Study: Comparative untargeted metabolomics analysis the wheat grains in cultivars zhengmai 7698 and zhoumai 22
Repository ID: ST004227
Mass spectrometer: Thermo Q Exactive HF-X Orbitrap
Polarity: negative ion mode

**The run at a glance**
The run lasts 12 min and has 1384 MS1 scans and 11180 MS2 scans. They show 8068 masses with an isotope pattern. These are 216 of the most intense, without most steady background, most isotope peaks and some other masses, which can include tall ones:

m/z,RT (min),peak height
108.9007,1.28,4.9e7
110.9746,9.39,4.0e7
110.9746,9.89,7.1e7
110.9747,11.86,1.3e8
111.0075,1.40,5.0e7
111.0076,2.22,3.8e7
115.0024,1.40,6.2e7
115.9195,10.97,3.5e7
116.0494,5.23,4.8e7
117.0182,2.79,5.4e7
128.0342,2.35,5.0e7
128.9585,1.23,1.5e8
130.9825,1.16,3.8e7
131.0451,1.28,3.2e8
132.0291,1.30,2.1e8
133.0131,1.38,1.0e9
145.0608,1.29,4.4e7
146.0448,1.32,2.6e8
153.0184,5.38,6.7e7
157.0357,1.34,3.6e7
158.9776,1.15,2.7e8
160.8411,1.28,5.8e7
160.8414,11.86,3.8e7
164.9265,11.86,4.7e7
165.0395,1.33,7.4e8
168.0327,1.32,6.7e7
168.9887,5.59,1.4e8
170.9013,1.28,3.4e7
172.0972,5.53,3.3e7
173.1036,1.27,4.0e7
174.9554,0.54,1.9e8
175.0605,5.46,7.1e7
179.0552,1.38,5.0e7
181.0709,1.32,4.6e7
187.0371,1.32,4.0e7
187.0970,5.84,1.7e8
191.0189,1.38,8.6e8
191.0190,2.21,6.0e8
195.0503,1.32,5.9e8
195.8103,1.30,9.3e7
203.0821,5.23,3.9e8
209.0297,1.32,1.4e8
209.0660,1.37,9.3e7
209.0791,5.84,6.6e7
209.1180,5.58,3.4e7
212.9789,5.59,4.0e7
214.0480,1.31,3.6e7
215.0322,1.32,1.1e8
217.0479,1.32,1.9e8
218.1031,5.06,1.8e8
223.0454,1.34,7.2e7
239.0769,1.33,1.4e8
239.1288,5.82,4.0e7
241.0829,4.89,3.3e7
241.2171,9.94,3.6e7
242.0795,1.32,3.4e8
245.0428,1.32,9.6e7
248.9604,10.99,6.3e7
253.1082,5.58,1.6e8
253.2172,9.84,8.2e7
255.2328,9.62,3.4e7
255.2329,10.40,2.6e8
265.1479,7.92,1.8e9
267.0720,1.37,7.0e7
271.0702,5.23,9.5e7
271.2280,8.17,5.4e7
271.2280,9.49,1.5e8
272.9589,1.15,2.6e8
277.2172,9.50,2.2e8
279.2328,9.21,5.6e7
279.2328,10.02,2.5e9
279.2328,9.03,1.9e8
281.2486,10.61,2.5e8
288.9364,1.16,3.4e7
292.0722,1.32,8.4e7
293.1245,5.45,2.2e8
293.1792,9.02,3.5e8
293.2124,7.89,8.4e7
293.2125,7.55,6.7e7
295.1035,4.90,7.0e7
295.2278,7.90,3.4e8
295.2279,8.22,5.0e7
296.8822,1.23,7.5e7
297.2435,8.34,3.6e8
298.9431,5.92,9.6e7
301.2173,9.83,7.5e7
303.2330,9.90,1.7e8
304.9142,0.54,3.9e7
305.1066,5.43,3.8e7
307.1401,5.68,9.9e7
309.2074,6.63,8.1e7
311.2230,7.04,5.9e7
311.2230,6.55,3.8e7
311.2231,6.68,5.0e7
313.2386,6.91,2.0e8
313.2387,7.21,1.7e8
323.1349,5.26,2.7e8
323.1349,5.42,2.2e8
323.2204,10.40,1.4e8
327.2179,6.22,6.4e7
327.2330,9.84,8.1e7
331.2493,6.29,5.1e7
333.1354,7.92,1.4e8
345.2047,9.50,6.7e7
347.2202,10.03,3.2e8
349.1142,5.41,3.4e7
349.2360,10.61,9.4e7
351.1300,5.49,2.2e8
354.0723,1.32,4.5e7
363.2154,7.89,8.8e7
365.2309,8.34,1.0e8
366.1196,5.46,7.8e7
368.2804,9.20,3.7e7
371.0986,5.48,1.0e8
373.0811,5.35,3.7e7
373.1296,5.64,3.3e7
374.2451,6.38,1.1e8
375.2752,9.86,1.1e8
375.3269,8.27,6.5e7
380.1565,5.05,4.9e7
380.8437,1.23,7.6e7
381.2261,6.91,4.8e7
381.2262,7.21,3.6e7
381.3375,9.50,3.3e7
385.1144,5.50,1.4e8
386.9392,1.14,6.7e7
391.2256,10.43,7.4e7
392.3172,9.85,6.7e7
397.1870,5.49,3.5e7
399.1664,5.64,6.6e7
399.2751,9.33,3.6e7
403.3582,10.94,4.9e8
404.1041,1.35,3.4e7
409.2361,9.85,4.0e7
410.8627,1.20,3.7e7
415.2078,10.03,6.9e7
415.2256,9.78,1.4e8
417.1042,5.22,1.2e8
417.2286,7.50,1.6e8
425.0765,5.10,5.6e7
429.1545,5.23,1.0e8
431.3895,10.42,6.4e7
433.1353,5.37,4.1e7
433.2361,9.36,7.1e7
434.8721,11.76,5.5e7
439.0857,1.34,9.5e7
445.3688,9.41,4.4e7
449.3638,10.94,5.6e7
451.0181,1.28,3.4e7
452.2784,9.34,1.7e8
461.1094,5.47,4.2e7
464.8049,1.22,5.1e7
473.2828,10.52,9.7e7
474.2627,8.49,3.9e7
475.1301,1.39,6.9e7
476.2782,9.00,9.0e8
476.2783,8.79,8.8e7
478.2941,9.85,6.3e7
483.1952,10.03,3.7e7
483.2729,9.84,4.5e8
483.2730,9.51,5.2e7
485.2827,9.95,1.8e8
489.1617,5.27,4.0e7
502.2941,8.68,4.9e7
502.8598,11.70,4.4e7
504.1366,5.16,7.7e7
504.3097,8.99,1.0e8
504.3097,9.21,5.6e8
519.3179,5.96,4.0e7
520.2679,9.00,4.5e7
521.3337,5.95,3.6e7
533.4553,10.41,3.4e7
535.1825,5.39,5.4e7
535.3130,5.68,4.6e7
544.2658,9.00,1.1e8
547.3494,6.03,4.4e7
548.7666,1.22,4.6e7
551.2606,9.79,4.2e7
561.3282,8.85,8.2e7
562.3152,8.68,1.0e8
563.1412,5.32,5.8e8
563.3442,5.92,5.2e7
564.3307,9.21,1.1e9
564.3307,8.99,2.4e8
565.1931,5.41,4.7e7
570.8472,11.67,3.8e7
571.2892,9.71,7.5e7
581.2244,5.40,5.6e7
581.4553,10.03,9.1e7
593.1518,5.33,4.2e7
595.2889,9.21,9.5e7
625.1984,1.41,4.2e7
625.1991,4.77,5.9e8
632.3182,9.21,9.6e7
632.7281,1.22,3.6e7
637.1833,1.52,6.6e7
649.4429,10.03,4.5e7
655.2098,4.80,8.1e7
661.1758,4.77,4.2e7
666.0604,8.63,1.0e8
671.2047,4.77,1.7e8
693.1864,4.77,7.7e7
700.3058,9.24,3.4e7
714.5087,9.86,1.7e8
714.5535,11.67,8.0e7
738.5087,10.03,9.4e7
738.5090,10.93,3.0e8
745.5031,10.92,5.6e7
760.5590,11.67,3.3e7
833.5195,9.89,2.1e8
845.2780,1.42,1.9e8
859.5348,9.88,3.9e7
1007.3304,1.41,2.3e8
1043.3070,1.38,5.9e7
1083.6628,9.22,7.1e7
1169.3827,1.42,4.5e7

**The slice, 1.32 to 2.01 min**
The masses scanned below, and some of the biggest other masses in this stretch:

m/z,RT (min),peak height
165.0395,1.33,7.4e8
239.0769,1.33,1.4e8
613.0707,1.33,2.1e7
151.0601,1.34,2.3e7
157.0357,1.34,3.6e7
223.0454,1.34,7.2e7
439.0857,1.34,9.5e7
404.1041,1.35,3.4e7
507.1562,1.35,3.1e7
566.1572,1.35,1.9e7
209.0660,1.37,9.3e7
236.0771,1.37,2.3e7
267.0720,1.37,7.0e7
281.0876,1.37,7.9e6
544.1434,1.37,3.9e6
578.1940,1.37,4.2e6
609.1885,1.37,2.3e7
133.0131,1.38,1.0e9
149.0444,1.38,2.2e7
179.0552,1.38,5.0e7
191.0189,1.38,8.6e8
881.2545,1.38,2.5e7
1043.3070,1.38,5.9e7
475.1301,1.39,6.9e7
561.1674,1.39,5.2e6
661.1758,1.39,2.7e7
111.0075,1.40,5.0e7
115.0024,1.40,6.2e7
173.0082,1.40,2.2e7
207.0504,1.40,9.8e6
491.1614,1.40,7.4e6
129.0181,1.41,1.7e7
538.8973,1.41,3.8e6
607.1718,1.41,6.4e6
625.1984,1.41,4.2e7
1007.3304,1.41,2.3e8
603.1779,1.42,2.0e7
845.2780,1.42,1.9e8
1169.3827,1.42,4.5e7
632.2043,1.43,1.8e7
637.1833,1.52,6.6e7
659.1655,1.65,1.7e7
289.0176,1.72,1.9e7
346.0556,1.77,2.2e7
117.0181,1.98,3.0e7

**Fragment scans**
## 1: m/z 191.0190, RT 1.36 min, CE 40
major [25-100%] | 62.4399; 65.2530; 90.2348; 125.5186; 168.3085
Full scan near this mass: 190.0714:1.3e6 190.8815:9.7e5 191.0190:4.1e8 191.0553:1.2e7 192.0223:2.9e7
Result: Composition C6H7O7-; not identified further. A better scan would help confirm this. Some main peaks are unassigned, so the spectrum may be mixed.

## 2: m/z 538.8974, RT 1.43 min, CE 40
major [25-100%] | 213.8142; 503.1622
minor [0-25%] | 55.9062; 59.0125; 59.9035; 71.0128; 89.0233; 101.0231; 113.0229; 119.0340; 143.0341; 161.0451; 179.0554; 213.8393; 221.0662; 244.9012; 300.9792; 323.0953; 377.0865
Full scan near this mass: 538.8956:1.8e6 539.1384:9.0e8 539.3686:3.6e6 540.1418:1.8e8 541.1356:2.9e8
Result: Not annotated. The spectrum may be mixed.

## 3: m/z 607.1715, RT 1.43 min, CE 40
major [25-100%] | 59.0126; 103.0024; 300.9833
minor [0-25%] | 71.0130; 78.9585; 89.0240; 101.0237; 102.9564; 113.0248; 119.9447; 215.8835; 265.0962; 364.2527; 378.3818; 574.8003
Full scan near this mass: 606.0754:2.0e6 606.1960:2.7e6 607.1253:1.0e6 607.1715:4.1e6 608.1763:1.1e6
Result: Ion formula probably C21H35O20-. This ion alone may not settle the call. Estimated probability 0.68.
Assigned peaks: 59.0126 = C2H3O2- | 71.0130 = C3H3O2- | 89.0240 = C3H5O3- | 101.0237 = C4H5O3- | 103.0024 = C3H3O4-

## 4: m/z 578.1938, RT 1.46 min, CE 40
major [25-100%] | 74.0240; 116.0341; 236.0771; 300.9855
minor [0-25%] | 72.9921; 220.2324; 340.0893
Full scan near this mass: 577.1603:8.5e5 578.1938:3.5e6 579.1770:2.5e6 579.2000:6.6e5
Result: Unknown.

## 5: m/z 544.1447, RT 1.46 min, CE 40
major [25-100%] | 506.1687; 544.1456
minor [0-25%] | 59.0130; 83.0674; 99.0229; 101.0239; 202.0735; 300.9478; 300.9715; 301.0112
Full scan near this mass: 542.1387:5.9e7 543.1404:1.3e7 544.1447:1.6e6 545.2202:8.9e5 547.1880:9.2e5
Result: Not annotated.

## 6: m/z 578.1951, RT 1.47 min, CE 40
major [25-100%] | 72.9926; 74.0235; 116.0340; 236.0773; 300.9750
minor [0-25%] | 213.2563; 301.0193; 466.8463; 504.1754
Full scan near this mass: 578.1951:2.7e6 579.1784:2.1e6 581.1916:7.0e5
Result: No annotation.

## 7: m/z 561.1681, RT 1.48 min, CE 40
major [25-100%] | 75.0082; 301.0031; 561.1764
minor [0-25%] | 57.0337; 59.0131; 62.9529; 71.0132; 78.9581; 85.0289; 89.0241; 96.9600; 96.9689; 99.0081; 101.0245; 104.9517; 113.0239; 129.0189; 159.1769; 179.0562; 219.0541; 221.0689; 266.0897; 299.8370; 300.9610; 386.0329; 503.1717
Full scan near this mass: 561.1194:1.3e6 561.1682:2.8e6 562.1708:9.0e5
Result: No confident match or formula.

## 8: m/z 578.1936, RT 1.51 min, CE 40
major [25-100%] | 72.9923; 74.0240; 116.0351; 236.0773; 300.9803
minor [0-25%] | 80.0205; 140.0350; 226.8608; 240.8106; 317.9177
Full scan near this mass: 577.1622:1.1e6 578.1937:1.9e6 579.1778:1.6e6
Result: Unassigned.

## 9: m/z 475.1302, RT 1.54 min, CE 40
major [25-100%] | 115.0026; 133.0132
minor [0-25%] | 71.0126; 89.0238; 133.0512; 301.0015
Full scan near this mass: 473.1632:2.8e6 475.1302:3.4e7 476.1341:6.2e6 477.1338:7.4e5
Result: Ion formula probably C16H27O16-. Estimated probability 0.51.
Assigned peaks: 71.0126 = C3H3O2- | 115.0026 = C4H3O4- | 133.0132 = C4H5O5-

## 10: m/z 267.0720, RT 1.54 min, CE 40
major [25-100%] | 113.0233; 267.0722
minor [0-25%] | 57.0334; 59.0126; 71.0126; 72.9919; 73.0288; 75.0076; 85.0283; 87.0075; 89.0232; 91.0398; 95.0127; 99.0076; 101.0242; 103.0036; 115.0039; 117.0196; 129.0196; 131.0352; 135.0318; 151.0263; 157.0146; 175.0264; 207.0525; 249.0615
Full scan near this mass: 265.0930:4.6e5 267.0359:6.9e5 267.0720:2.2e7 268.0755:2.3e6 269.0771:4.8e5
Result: Precursor loses C6H12O6 to 87.0075.

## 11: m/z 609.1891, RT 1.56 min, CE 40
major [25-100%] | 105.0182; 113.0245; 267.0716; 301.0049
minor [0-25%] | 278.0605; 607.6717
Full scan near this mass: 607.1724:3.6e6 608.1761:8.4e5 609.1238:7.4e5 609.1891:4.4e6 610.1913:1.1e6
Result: Ion formula probably C21H37O20-. This ion alone may not settle the call.

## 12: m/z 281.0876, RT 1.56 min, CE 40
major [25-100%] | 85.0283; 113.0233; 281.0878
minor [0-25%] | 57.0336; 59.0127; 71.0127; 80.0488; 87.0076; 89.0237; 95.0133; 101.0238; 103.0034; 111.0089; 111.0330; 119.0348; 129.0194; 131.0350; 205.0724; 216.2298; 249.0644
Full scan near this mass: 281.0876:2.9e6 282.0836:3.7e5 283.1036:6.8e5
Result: Not annotated.

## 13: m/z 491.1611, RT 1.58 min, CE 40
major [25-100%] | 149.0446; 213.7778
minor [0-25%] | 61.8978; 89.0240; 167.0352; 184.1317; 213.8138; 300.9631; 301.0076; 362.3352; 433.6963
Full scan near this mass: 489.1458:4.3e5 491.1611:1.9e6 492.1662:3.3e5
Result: Ion formula probably C17H31O16-. A better scan would help confirm this. Estimated probability 0.77.
Assigned peaks: 89.0240 = C3H5O3- | 149.0446 = C5H9O5-

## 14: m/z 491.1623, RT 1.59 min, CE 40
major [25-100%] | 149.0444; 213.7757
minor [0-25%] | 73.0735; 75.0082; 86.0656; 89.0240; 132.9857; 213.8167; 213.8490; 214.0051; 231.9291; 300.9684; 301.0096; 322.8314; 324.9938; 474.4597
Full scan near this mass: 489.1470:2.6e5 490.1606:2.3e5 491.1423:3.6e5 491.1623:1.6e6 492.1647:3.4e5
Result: Ion formula probably C17H31O16-. A better scan would help confirm this. Estimated probability 0.77.
Assigned peaks: 75.0082 = C2H3O3- | 89.0240 = C3H5O3- | 149.0444 = C5H9O5-

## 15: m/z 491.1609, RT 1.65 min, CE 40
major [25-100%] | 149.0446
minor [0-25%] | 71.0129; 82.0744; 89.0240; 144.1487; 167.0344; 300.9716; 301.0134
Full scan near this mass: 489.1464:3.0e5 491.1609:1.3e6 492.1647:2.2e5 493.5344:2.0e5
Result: Ion formula probably C17H31O16-. A better scan would help confirm this. Estimated probability 0.77.
Assigned peaks: 71.0129 = C3H3O2- | 89.0240 = C3H5O3- | 149.0446 = C5H9O5- | 167.0344 = C8H7O4-

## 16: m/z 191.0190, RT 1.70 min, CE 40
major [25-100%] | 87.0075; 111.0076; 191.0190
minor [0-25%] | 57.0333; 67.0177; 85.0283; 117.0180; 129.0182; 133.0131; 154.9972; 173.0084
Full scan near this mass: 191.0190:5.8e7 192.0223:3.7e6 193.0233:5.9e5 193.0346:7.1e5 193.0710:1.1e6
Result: Level 2: Citric acid | C6H8O7 | [M-H]- | O=C(O)CC(O)(CC(=O)O)C(=O)O.
Assigned peaks: 57.0333 = C3H5O- | 67.0177 = C4H3O- | 85.0283 = C4H5O2- | 87.0075 = C3H3O3- | 111.0076 = C5H3O3- | 129.0182 = C5H5O4- | 173.0084 = C6H5O6- | 191.0190 = C6H7O7- (precursor)

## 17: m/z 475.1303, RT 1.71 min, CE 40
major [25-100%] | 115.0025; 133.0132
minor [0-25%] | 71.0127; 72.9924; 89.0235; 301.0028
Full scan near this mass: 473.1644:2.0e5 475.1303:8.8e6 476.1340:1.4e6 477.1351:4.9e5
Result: Ion formula probably C16H27O16-. Estimated probability 0.51.
Assigned peaks: 71.0127 = C3H3O2- | 115.0025 = C4H3O4- | 133.0132 = C4H5O5-

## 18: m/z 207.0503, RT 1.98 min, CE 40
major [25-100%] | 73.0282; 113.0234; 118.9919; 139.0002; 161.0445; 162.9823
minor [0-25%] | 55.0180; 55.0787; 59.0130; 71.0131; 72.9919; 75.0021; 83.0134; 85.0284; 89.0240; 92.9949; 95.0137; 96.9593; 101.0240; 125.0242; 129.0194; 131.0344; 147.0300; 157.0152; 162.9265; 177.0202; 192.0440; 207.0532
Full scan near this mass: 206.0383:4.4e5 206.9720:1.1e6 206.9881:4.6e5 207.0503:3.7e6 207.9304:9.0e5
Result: Precursor loses CH2O2 to 161.0445.

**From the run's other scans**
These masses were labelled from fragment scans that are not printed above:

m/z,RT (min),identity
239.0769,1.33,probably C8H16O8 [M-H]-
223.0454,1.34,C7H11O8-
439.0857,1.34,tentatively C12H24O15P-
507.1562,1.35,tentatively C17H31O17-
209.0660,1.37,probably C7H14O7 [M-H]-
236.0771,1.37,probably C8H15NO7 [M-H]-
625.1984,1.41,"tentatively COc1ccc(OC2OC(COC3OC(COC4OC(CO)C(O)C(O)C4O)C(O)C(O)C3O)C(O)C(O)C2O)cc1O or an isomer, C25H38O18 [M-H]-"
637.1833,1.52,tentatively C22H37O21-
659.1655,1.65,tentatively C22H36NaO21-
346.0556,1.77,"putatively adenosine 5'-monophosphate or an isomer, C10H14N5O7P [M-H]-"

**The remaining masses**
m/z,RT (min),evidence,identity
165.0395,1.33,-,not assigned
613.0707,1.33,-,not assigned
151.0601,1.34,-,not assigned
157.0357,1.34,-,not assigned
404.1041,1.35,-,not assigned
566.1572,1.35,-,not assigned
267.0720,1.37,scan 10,not assigned
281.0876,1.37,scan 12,not assigned
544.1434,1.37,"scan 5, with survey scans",probably an isotope peak of 543.1403
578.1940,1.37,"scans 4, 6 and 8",not assigned
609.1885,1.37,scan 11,tentatively C21H37O20-
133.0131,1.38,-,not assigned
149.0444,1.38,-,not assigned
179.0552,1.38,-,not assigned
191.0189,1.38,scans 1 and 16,"putatively Citric acid, C6H8O7 [M-H]-"
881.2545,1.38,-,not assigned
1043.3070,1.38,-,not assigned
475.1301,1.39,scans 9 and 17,tentatively C16H27O16-
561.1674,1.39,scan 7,not assigned
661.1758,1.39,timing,probably [M+Cl]- of the molecule that gives 625.1984 (C25H38O18)
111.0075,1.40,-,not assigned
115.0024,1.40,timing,probably an in-source fragment of the molecule that gives 475.1301 (tentatively C16H27O16-)
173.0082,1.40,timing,probably [M-H-H2O]- of the molecule that gives 191.0189 (putatively Citric acid)
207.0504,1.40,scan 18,not assigned
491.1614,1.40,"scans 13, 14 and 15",tentatively C17H31O16-
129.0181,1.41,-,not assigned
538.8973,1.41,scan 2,not assigned
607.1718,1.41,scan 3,tentatively C21H35O20-
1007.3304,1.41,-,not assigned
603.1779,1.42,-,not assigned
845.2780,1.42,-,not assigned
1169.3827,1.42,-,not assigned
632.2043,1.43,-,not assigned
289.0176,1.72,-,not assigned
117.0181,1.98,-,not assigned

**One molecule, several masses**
- At 1.38 min, 2 masses probably come from one molecule, putatively Citric acid (C6H8O7): 191.0189 [M-H]- and 173.0082 [M-H-H2O]-.
- At 1.41 min, 2 masses probably come from one molecule, tentatively COc1ccc(OC2OC(COC3OC(COC4OC(CO)C(O)C(O)C4O)C(O)C(O)C3O)C(O)C(O)C2O)cc1O or an isomer (C25H38O18): 625.1984 [M-H]- and 661.1758 [M+Cl]-.